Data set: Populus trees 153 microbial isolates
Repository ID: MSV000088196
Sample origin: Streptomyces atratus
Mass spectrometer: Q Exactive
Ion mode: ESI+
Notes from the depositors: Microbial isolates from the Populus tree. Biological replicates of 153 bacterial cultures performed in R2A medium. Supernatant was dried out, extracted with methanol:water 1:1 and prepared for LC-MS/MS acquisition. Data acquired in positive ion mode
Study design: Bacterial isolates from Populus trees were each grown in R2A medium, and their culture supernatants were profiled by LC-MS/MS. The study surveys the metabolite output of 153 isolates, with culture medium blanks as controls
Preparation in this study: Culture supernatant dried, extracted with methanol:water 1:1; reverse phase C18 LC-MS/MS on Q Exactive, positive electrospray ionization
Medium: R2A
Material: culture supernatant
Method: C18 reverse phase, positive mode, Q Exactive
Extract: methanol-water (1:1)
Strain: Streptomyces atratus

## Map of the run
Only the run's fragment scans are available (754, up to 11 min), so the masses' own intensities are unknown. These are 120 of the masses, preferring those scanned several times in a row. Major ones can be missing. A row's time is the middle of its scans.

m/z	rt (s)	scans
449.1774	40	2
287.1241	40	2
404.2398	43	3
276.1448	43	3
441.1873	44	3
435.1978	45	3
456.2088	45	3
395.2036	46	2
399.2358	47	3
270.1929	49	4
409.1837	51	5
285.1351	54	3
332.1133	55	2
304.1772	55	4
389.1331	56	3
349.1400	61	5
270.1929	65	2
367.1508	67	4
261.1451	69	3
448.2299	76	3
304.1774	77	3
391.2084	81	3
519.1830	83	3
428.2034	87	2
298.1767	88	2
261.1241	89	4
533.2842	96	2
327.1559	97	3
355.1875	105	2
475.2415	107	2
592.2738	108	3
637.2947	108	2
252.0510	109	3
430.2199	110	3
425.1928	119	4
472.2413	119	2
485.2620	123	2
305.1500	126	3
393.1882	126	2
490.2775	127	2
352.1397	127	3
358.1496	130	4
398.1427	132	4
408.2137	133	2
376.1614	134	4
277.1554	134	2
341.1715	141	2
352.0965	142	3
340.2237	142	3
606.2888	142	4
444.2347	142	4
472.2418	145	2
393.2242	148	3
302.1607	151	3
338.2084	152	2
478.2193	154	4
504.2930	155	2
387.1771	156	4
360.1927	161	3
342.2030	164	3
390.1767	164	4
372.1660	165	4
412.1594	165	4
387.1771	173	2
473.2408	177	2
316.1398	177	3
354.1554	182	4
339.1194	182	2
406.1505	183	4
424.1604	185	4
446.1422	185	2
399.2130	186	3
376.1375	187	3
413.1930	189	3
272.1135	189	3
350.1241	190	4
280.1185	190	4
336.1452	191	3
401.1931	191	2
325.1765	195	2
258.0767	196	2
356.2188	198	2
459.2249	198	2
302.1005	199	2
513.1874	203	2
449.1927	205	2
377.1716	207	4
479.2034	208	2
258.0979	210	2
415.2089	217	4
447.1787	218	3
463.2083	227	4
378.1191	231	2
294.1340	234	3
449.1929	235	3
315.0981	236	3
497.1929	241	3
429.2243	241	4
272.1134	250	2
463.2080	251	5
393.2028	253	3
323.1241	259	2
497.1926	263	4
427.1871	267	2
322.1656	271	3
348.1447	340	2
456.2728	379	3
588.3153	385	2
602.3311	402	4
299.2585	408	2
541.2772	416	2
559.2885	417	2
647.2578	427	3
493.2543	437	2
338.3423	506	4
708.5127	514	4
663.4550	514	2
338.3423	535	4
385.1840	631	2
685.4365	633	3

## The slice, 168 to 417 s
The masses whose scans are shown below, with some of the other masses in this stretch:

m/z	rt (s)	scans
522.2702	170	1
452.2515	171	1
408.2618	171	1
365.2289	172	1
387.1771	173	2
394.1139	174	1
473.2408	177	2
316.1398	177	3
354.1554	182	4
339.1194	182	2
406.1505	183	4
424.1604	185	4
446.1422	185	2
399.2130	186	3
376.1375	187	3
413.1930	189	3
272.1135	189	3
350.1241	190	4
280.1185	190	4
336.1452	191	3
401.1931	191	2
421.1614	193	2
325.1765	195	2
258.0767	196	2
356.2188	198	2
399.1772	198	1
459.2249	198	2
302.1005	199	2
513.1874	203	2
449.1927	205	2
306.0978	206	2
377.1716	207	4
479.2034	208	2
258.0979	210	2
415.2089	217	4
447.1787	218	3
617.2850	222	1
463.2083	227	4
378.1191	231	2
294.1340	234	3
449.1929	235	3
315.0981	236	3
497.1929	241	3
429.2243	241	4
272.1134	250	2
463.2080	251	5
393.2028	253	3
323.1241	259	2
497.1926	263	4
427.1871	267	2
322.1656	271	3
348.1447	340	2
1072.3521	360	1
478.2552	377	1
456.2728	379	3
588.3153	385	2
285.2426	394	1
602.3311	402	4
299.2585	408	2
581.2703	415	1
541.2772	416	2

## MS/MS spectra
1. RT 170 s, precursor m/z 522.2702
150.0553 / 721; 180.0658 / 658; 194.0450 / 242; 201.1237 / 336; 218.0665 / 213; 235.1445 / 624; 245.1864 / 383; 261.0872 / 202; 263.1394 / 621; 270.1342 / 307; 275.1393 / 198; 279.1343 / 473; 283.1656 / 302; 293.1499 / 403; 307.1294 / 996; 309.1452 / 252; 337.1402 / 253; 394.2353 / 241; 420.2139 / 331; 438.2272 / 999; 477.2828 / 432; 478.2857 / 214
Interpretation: Unassigned.

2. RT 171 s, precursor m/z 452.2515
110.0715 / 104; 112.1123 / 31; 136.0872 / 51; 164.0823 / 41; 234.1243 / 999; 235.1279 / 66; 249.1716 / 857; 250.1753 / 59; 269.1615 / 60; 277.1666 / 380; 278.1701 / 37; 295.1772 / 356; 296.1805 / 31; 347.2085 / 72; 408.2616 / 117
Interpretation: Ion formula probably C21H34N5O6+. Estimated probability 0.60.
Assigned peaks: 110.0715: C5H8N3+; 136.0872: C7H10N3+; 164.0823: C8H10N3O+; 234.1243: C12H16N3O2+; 249.1716: C13H21N4O+; 269.1615: C12H21N4O3+; 277.1666: C14H21N4O2+; 295.1772: C14H23N4O3+; 347.2085: C18H27N4O3+; 408.2616: C20H34N5O4+ loss of CO2

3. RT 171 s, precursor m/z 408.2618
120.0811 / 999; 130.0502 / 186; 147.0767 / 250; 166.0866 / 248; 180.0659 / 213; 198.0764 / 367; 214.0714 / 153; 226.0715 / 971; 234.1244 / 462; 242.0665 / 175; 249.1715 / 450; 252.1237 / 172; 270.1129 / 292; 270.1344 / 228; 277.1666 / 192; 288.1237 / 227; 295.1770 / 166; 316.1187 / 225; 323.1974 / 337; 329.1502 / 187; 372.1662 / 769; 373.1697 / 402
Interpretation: Ion formula probably C20H34N5O4+. A better scan would help confirm this.

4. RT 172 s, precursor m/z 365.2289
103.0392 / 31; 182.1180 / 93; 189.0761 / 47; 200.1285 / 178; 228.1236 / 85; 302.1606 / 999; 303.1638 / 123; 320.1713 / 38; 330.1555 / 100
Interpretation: Ion formula probably C16H33N2O7+. Estimated probability 0.55.
Assigned peaks: 182.1180: C10H16NO2+; 189.0761: C8H13O5+; 200.1285: C10H18NO3+; 302.1606: C14H24NO6+

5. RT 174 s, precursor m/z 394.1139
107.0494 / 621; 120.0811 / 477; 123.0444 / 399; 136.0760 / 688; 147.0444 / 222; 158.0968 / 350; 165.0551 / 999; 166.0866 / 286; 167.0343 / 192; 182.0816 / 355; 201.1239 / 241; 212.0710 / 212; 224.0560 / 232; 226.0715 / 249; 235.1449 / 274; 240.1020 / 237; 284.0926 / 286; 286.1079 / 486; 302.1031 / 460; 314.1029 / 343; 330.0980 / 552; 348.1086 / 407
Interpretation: Ion formula C18H20NO9+; adduct and structure open. Estimated probability 0.98. Class: Carboxylic acids and derivatives.
Assigned peaks: 107.0494: C7H7O+; 123.0444: C7H7O2+; 136.0760: C8H10NO+; 147.0444: C9H7O2+; 158.0968: C11H12N+; 165.0551: C9H9O3+; 166.0866: C9H12NO2+; 167.0343: C8H7O4+; 182.0816: C9H12NO3+; 212.0710: C13H10NO2+; 224.0560: C10H10NO5+; 226.0715: C10H12NO5+; 240.1020: C15H14NO2+; 284.0926: C16H14NO4+; 286.1079: C16H16NO4+; 302.1031: C16H16NO5+ loss of C2H4O4; 314.1029: C17H16NO5+ loss of CH4O4; 330.0980: C17H16NO6+ loss of CH2O2 + H2O; 348.1086: C17H18NO7+ loss of CH2O2

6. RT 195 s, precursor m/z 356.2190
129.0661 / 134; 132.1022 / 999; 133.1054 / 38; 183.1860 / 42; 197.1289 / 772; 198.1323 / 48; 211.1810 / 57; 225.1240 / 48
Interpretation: C17H30N3O5+; most likely C17H29N3O5 as [M+H]+. No structure assigned. Estimated probability 0.91.
Assigned peaks: 129.0661: C5H9N2O2+; 132.1022: C6H14NO2+; 183.1860: C11H23N2+; 197.1289: C10H17N2O2+; 211.1810: C12H23N2O+; 225.1240: C11H17N2O3+

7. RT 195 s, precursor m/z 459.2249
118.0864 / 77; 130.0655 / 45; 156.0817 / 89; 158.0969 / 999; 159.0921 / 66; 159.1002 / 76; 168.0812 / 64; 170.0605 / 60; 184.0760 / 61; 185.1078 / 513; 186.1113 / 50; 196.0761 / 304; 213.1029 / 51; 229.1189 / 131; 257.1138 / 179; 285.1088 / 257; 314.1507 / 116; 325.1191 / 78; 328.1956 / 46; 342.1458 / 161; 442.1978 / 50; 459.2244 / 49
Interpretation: C23H31N4O6+; most likely C23H30N4O6 as [M+H]+. No structure assigned. Estimated probability 1.00.
Assigned peaks: 118.0864: C5H12NO2+; 130.0655: C9H8N+; 156.0817: C11H10N+; 158.0969: C11H12N+; 159.0921: C10H11N2+; 168.0812: C12H10N+; 170.0605: C11H8NO+; 184.0760: C12H10NO+; 185.1078: C12H13N2+; 196.0761: C13H10NO+; 213.1029: C13H13N2O+; 229.1189: C10H17N2O4+; 257.1138: C11H17N2O5+; 285.1088: C12H17N2O6+; 314.1507: C17H20N3O3+; 325.1191: C18H17N2O4+; 342.1458: C18H20N3O4+; 442.1978: C23H28N3O6+ loss of NH3; 459.2244: C23H31N4O6+ (precursor)

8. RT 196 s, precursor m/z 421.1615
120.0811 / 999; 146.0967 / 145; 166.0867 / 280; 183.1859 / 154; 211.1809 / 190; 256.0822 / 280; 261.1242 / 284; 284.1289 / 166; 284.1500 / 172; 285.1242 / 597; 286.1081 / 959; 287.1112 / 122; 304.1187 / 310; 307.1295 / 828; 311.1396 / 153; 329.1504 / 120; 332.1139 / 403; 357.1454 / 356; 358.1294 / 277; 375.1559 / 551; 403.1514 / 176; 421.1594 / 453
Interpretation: C20H25N2O8+; most likely C20H24N2O8 as [M+H]+. No structure assigned. Estimated probability 0.96.
Assigned peaks: 146.0967: C10H12N+; 166.0867: C9H12NO2+; 256.0822: C11H14NO6+; 261.1242: C14H17N2O3+; 284.1289: C17H18NO3+; 284.1500: C14H22NO5+; 285.1242: C16H17N2O3+; 286.1081: C16H16NO4+; 304.1187: C16H18NO5+; 307.1295: C15H19N2O5+; 311.1396: C18H19N2O3+; 329.1504: C18H21N2O4+ loss of C2H4O4; 332.1139: C17H18NO6+ loss of C3H7NO2; 357.1454: C19H21N2O5+ loss of CH2O2 + H2O; 358.1294: C19H20NO6+ loss of CH5NO2; 375.1559: C19H23N2O6+ loss of CH2O2; 403.1514: C20H23N2O7+ loss of H2O; 421.1594: C20H25N2O8+ (precursor)

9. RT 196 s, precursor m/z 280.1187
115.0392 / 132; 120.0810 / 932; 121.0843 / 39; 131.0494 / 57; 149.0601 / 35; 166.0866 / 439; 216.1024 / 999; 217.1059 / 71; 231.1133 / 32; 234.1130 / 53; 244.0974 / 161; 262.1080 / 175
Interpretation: Ion formula C14H18NO5+; adduct and structure open. Estimated probability 1.00.
Assigned peaks: 115.0392: C5H7O3+; 131.0494: C9H7O+; 166.0866: C9H12NO2+; 216.1024: C13H14NO2+ loss of CH2O2 + H2O; 234.1130: C13H16NO3+ loss of CH2O2; 244.0974: C14H14NO3+ loss of 2 H2O; 262.1080: C14H16NO4+ loss of H2O

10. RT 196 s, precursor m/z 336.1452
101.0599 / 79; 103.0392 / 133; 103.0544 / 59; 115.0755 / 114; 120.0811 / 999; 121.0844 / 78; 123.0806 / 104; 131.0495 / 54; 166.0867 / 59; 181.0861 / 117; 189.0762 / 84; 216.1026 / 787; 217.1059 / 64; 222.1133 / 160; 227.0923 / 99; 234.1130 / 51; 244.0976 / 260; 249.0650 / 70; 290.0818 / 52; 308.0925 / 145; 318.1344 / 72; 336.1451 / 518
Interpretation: Ion formula C17H22NO6+; adduct and structure open. Estimated probability 0.97.
Assigned peaks: 101.0599: C5H9O2+; 103.0392: C4H7O3+; 103.0544: C8H7+; 115.0755: C6H11O2+; 123.0806: C8H11O+; 131.0495: C9H7O+; 166.0867: C9H12NO2+; 181.0861: C10H13O3+; 189.0762: C8H13O5+; 216.1026: C13H14NO2+; 222.1133: C12H16NO3+; 227.0923: C11H15O5+; 234.1130: C13H16NO3+; 244.0976: C14H14NO3+ loss of C3H8O3; 318.1344: C17H20NO5+ loss of H2O; 336.1451: C17H22NO6+ (precursor)

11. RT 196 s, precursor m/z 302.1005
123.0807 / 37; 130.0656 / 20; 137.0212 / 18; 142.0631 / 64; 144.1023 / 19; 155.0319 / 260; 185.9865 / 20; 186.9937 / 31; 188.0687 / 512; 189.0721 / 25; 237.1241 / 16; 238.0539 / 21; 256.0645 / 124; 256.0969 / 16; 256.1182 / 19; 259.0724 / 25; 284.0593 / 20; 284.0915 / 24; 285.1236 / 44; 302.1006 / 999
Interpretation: C14H17NNaO5+; most likely C14H17NO5 as [M+Na]+. No structure assigned. Estimated probability 0.98.
Assigned peaks: 123.0807: C8H11O+; 130.0656: C9H8N+; 142.0631: C8H9NNa+; 155.0319: C5H8NaO4+; 188.0687: C9H11NNaO2+; 302.1006: C14H17NNaO5+ (precursor)

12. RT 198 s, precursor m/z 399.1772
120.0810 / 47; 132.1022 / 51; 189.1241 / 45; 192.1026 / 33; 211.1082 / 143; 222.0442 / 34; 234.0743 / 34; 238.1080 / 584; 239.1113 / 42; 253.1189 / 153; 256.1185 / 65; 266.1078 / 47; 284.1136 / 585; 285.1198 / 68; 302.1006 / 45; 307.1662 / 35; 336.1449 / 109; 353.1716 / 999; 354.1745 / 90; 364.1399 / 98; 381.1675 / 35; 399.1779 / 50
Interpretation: Ion formula probably C18H27N2O8+. Estimated probability 0.53.
Assigned peaks: 132.1022: C6H14NO2+; 189.1241: C8H17N2O3+; 211.1082: C10H15N2O3+; 238.1080: C12H16NO4+; 253.1189: C12H17N2O4+; 256.1185: C12H18NO5+; 284.1136: C13H18NO6+; 336.1449: C17H22NO6+ loss of CH5NO2; 353.1716: C17H25N2O6+ loss of CH2O2; 364.1399: C18H22NO7+ loss of H2O + NH3; 399.1779: C18H27N2O8+ (precursor)

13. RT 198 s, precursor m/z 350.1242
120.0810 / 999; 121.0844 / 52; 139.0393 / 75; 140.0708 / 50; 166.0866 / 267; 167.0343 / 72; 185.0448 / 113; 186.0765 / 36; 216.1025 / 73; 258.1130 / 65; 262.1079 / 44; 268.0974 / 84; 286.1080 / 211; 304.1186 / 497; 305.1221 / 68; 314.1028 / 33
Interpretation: C17H20NO7+; most likely C17H19NO7 as [M+H]+. No structure assigned. Estimated probability 0.98.
Assigned peaks: 139.0393: C7H7O3+; 140.0708: C7H10NO2+; 166.0866: C9H12NO2+; 167.0343: C8H7O4+; 185.0448: C8H9O5+; 216.1025: C13H14NO2+; 258.1130: C15H16NO3+ loss of C2H4O4; 262.1079: C14H16NO4+ loss of C3H4O3; 268.0974: C16H14NO3+; 286.1080: C16H16NO4+ loss of CH2O2 + H2O; 304.1186: C16H18NO5+ loss of CH2O2

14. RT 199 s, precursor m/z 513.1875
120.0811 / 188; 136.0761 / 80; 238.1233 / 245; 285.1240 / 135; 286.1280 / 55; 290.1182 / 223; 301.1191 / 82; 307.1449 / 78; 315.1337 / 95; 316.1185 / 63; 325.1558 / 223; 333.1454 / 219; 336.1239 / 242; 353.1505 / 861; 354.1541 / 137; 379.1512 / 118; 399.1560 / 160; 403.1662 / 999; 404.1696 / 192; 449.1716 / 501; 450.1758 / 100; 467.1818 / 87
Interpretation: C26H29N2O9+; most likely C26H28N2O9 as [M+H]+. No structure assigned. Estimated probability 0.96.
Assigned peaks: 136.0761: C8H10NO+; 238.1233: C16H16NO+; 285.1240: C16H17N2O3+; 290.1182: C19H16NO2+; 301.1191: C16H17N2O4+; 307.1449: C19H19N2O2+; 315.1337: C17H19N2O4+; 316.1185: C17H18NO5+; 325.1558: C19H21N2O3+; 333.1454: C17H21N2O5+; 336.1239: C20H18NO4+; 353.1505: C20H21N2O4+; 379.1512: C18H23N2O7+; 399.1560: C21H23N2O6+; 403.1662: C24H23N2O4+; 449.1716: C25H25N2O6+ loss of CH2O2 + H2O; 467.1818: C25H27N2O7+ loss of CH2O2

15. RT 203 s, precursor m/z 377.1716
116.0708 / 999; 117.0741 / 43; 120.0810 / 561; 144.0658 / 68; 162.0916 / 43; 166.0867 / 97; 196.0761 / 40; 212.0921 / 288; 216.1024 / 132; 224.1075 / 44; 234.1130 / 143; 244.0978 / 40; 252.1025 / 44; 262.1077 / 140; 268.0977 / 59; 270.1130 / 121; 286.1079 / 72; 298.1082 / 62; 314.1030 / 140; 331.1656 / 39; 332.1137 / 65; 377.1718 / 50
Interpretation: C19H25N2O6+; most likely C19H24N2O6 as [M+H]+. No structure assigned. Estimated probability 0.98.
Assigned peaks: 116.0708: C5H10NO2+; 144.0658: C6H10NO3+; 162.0916: C10H12NO+; 166.0867: C9H12NO2+; 212.0921: C10H14NO4+; 216.1024: C13H14NO2+; 224.1075: C15H14NO+; 234.1130: C13H16NO3+; 252.1025: C16H14NO2+; 262.1077: C14H16NO4+; 268.0977: C16H14NO3+; 270.1130: C16H16NO3+; 286.1079: C16H16NO4+ loss of C3H9NO2; 298.1082: C17H16NO4+; 314.1030: C17H16NO5+; 332.1137: C17H18NO6+ loss of C2H7N; 377.1718: C19H25N2O6+ (precursor)

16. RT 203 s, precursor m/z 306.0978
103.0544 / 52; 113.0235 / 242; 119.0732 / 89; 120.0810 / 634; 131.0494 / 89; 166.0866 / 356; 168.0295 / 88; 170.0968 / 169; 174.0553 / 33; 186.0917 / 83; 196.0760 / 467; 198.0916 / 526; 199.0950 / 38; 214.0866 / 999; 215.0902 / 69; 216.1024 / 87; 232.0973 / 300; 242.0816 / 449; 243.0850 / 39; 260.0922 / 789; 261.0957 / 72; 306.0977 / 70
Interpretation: Ion formula C15H16NO6+; adduct and structure open. Estimated probability 1.00.
Assigned peaks: 103.0544: C8H7+; 113.0235: C5H5O3+; 131.0494: C9H7O+; 166.0866: C9H12NO2+; 168.0295: C7H6NO4+; 170.0968: C12H12N+; 186.0917: C12H12NO+; 196.0760: C13H10NO+; 198.0916: C13H12NO+; 214.0866: C13H12NO2+ loss of C2H4O4; 216.1024: C13H14NO2+ loss of C2H2O4; 232.0973: C13H14NO3+ loss of C2H2O3; 242.0816: C14H12NO3+ loss of CH2O2 + H2O; 260.0922: C14H14NO4+ loss of CH2O2; 306.0977: C15H16NO6+ (precursor)

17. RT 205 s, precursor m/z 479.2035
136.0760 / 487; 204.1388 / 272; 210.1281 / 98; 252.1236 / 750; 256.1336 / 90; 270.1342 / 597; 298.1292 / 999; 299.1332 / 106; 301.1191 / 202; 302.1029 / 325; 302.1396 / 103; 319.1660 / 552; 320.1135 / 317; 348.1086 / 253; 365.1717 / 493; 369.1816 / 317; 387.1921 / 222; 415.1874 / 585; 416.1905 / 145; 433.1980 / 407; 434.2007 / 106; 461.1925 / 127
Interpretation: C23H31N2O9+; most likely C23H30N2O9 as [M+H]+. No structure assigned. Estimated probability 0.98.
Assigned peaks: 136.0760: C8H10NO+; 204.1388: C13H18NO+; 210.1281: C15H16N+; 252.1236: C13H18NO4+; 256.1336: C16H18NO2+; 270.1342: C13H20NO5+; 298.1292: C14H20NO6+; 301.1191: C16H17N2O4+; 302.1029: C16H16NO5+; 302.1396: C17H20NO4+; 319.1660: C17H23N2O4+; 320.1135: C16H18NO6+; 348.1086: C17H18NO7+; 365.1717: C18H25N2O6+; 369.1816: C21H25N2O4+; 387.1921: C21H27N2O5+ loss of C2H4O4; 415.1874: C22H27N2O6+ loss of CH2O2 + H2O; 433.1980: C22H29N2O7+ loss of CH2O2; 461.1925: C23H29N2O8+ loss of H2O

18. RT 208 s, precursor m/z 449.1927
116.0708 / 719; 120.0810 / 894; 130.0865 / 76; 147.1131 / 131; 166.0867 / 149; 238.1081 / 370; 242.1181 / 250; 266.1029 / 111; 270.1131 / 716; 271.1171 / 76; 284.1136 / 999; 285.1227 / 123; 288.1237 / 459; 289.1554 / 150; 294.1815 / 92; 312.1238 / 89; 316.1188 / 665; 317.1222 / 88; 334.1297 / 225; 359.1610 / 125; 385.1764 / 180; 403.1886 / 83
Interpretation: C22H29N2O8+; most likely C22H28N2O8 as [M+H]+. No structure assigned. Estimated probability 0.98.
Assigned peaks: 116.0708: C5H10NO2+; 130.0865: C6H12NO2+; 147.1131: C6H15N2O2+; 166.0867: C9H12NO2+; 238.1081: C12H16NO4+; 242.1181: C15H16NO2+; 266.1029: C13H16NO5+; 270.1131: C16H16NO3+; 284.1136: C13H18NO6+; 285.1227: C16H17N2O3+; 288.1237: C16H18NO4+; 289.1554: C16H21N2O3+; 312.1238: C18H18NO4+; 316.1188: C17H18NO5+; 334.1297: C17H20NO6+; 359.1610: C19H23N2O5+ loss of C3H6O3; 385.1764: C21H25N2O5+ loss of CH2O2 + H2O

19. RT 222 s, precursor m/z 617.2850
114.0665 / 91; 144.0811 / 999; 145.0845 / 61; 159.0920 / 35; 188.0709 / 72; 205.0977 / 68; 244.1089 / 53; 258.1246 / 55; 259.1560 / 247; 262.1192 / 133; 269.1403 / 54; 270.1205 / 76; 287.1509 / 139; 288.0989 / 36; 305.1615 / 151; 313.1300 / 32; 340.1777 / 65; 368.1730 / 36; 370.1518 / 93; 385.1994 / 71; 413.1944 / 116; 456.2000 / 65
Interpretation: By mass alone: 144.0811 C10H10N+, 114.0665 C4H8N3O+.

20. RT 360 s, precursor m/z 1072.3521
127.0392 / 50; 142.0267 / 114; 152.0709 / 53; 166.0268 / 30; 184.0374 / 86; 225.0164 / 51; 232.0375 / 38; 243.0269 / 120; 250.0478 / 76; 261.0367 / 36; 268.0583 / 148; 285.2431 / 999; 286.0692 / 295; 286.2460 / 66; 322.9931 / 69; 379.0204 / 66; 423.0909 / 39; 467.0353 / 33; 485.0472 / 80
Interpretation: By mass alone: 152.0709 C8H10NO2+, 127.0392 C6H7O3+.

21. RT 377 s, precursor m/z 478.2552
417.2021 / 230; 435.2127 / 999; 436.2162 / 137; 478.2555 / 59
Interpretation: Tentatively the lipid LPE 15:0;O (C20H42NO8P, [M+Na]+). Estimated probability 0.85.
Assigned peaks: 417.2021: C18H35NaO7P+ loss of C2H7NO; 435.2127: C18H37NaO8P+ loss of C2H5N; 478.2555: C20H42NNaO8P+ (precursor)

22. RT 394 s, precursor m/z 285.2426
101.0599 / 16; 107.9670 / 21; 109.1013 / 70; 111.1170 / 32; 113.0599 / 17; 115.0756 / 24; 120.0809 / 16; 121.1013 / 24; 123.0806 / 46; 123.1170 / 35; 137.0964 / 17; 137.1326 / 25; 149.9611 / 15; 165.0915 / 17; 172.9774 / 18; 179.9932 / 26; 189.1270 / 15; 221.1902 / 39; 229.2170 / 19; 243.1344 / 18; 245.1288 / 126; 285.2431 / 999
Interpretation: By mass alone: 137.1326 C10H17+, 123.1170 C9H15+, 115.0756 C6H11O2+, 113.0599 C6H9O2+, 111.1170 C8H15+, 109.1013 C8H13+, 101.0599 C5H9O2+.

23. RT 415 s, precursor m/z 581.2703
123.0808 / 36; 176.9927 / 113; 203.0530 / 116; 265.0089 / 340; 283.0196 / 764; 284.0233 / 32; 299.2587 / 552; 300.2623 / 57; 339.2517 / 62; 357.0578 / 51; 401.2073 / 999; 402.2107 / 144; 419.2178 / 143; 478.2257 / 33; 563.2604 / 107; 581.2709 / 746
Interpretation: Likely the lipid LPI 15:0 (C24H47O12P, [M+Na]+). Estimated probability 0.74.
Assigned peaks: 176.9927: C3H7NaO5P+; 203.0530: C6H12NaO6+; 265.0089: C6H11NaO8P+; 283.0196: C6H13NaO9P+; 299.2587: C18H35O3+; 339.2517: C18H36NaO4+; 357.0578: C11H18O11P+; 401.2073: C18H35NaO6P+; 419.2178: C18H37NaO7P+; 563.2604: C24H45NaO11P+ loss of H2O; 581.2709: C24H47NaO12P+ (precursor)

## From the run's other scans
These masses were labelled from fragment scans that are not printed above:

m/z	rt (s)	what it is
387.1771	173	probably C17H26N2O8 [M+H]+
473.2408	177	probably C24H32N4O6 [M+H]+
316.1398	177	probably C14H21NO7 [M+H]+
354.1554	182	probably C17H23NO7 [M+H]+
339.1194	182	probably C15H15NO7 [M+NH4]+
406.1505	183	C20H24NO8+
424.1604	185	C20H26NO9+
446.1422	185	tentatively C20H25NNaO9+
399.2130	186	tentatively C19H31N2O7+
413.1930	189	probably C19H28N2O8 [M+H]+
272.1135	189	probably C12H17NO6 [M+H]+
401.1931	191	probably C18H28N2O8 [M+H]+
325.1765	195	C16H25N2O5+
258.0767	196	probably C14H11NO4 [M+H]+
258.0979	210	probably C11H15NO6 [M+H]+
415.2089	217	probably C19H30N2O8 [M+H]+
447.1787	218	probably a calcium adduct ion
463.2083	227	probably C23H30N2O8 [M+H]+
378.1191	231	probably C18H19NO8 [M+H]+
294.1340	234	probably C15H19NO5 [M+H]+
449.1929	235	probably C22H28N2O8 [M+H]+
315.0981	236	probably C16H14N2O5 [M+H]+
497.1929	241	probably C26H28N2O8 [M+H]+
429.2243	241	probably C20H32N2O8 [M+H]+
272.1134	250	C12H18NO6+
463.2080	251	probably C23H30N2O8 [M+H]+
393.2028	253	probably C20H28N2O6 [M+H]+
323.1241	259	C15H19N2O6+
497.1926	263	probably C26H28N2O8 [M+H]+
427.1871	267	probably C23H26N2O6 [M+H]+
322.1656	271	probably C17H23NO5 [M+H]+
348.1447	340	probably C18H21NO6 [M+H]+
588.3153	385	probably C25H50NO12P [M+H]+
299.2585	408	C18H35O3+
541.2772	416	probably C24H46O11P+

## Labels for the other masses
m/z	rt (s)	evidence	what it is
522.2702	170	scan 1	unknown
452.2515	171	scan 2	tentatively C21H34N5O6+
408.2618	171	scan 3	tentatively C20H34N5O4+
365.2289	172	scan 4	tentatively C16H33N2O7+
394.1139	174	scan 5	C18H20NO9+
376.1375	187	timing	probably [M+Na]+ of the molecule that gives 354.1554 (C17H23NO7)
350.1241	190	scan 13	probably C17H19NO7 [M+H]+
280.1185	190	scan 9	C14H18NO5+
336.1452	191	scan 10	C17H22NO6+
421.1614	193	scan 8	probably C20H24N2O8 [M+H]+
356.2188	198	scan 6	probably C17H29N3O5 [M+H]+
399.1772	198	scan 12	tentatively C18H27N2O8+
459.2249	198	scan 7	probably C23H30N4O6 [M+H]+
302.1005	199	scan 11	probably C14H17NO5 [M+Na]+
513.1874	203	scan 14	probably C26H28N2O9 [M+H]+
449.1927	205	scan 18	probably C22H28N2O8 [M+H]+
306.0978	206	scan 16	C15H16NO6+
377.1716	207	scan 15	probably C19H24N2O6 [M+H]+
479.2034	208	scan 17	probably C23H30N2O9 [M+H]+
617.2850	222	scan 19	unknown
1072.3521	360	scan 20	unknown
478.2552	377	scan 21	tentatively LPE 15:0;O, C20H42NO8P [M+Na]+
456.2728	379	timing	probably [M+H]+ of the molecule that gives 478.2552 (tentatively LPE 15:0;O)
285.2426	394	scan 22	unknown
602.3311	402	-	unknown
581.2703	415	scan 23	likely LPI 15:0, C24H47O12P [M+Na]+

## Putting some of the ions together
- At 182 s, 2 masses probably come from one molecule, C17H23NO7: 354.1554 [M+H]+ and 376.1375 [M+Na]+.
- At 377 s, 2 masses probably come from one molecule, tentatively LPE 15:0;O (C20H42NO8P): 478.2552 [M+Na]+ and 456.2728 [M+H]+.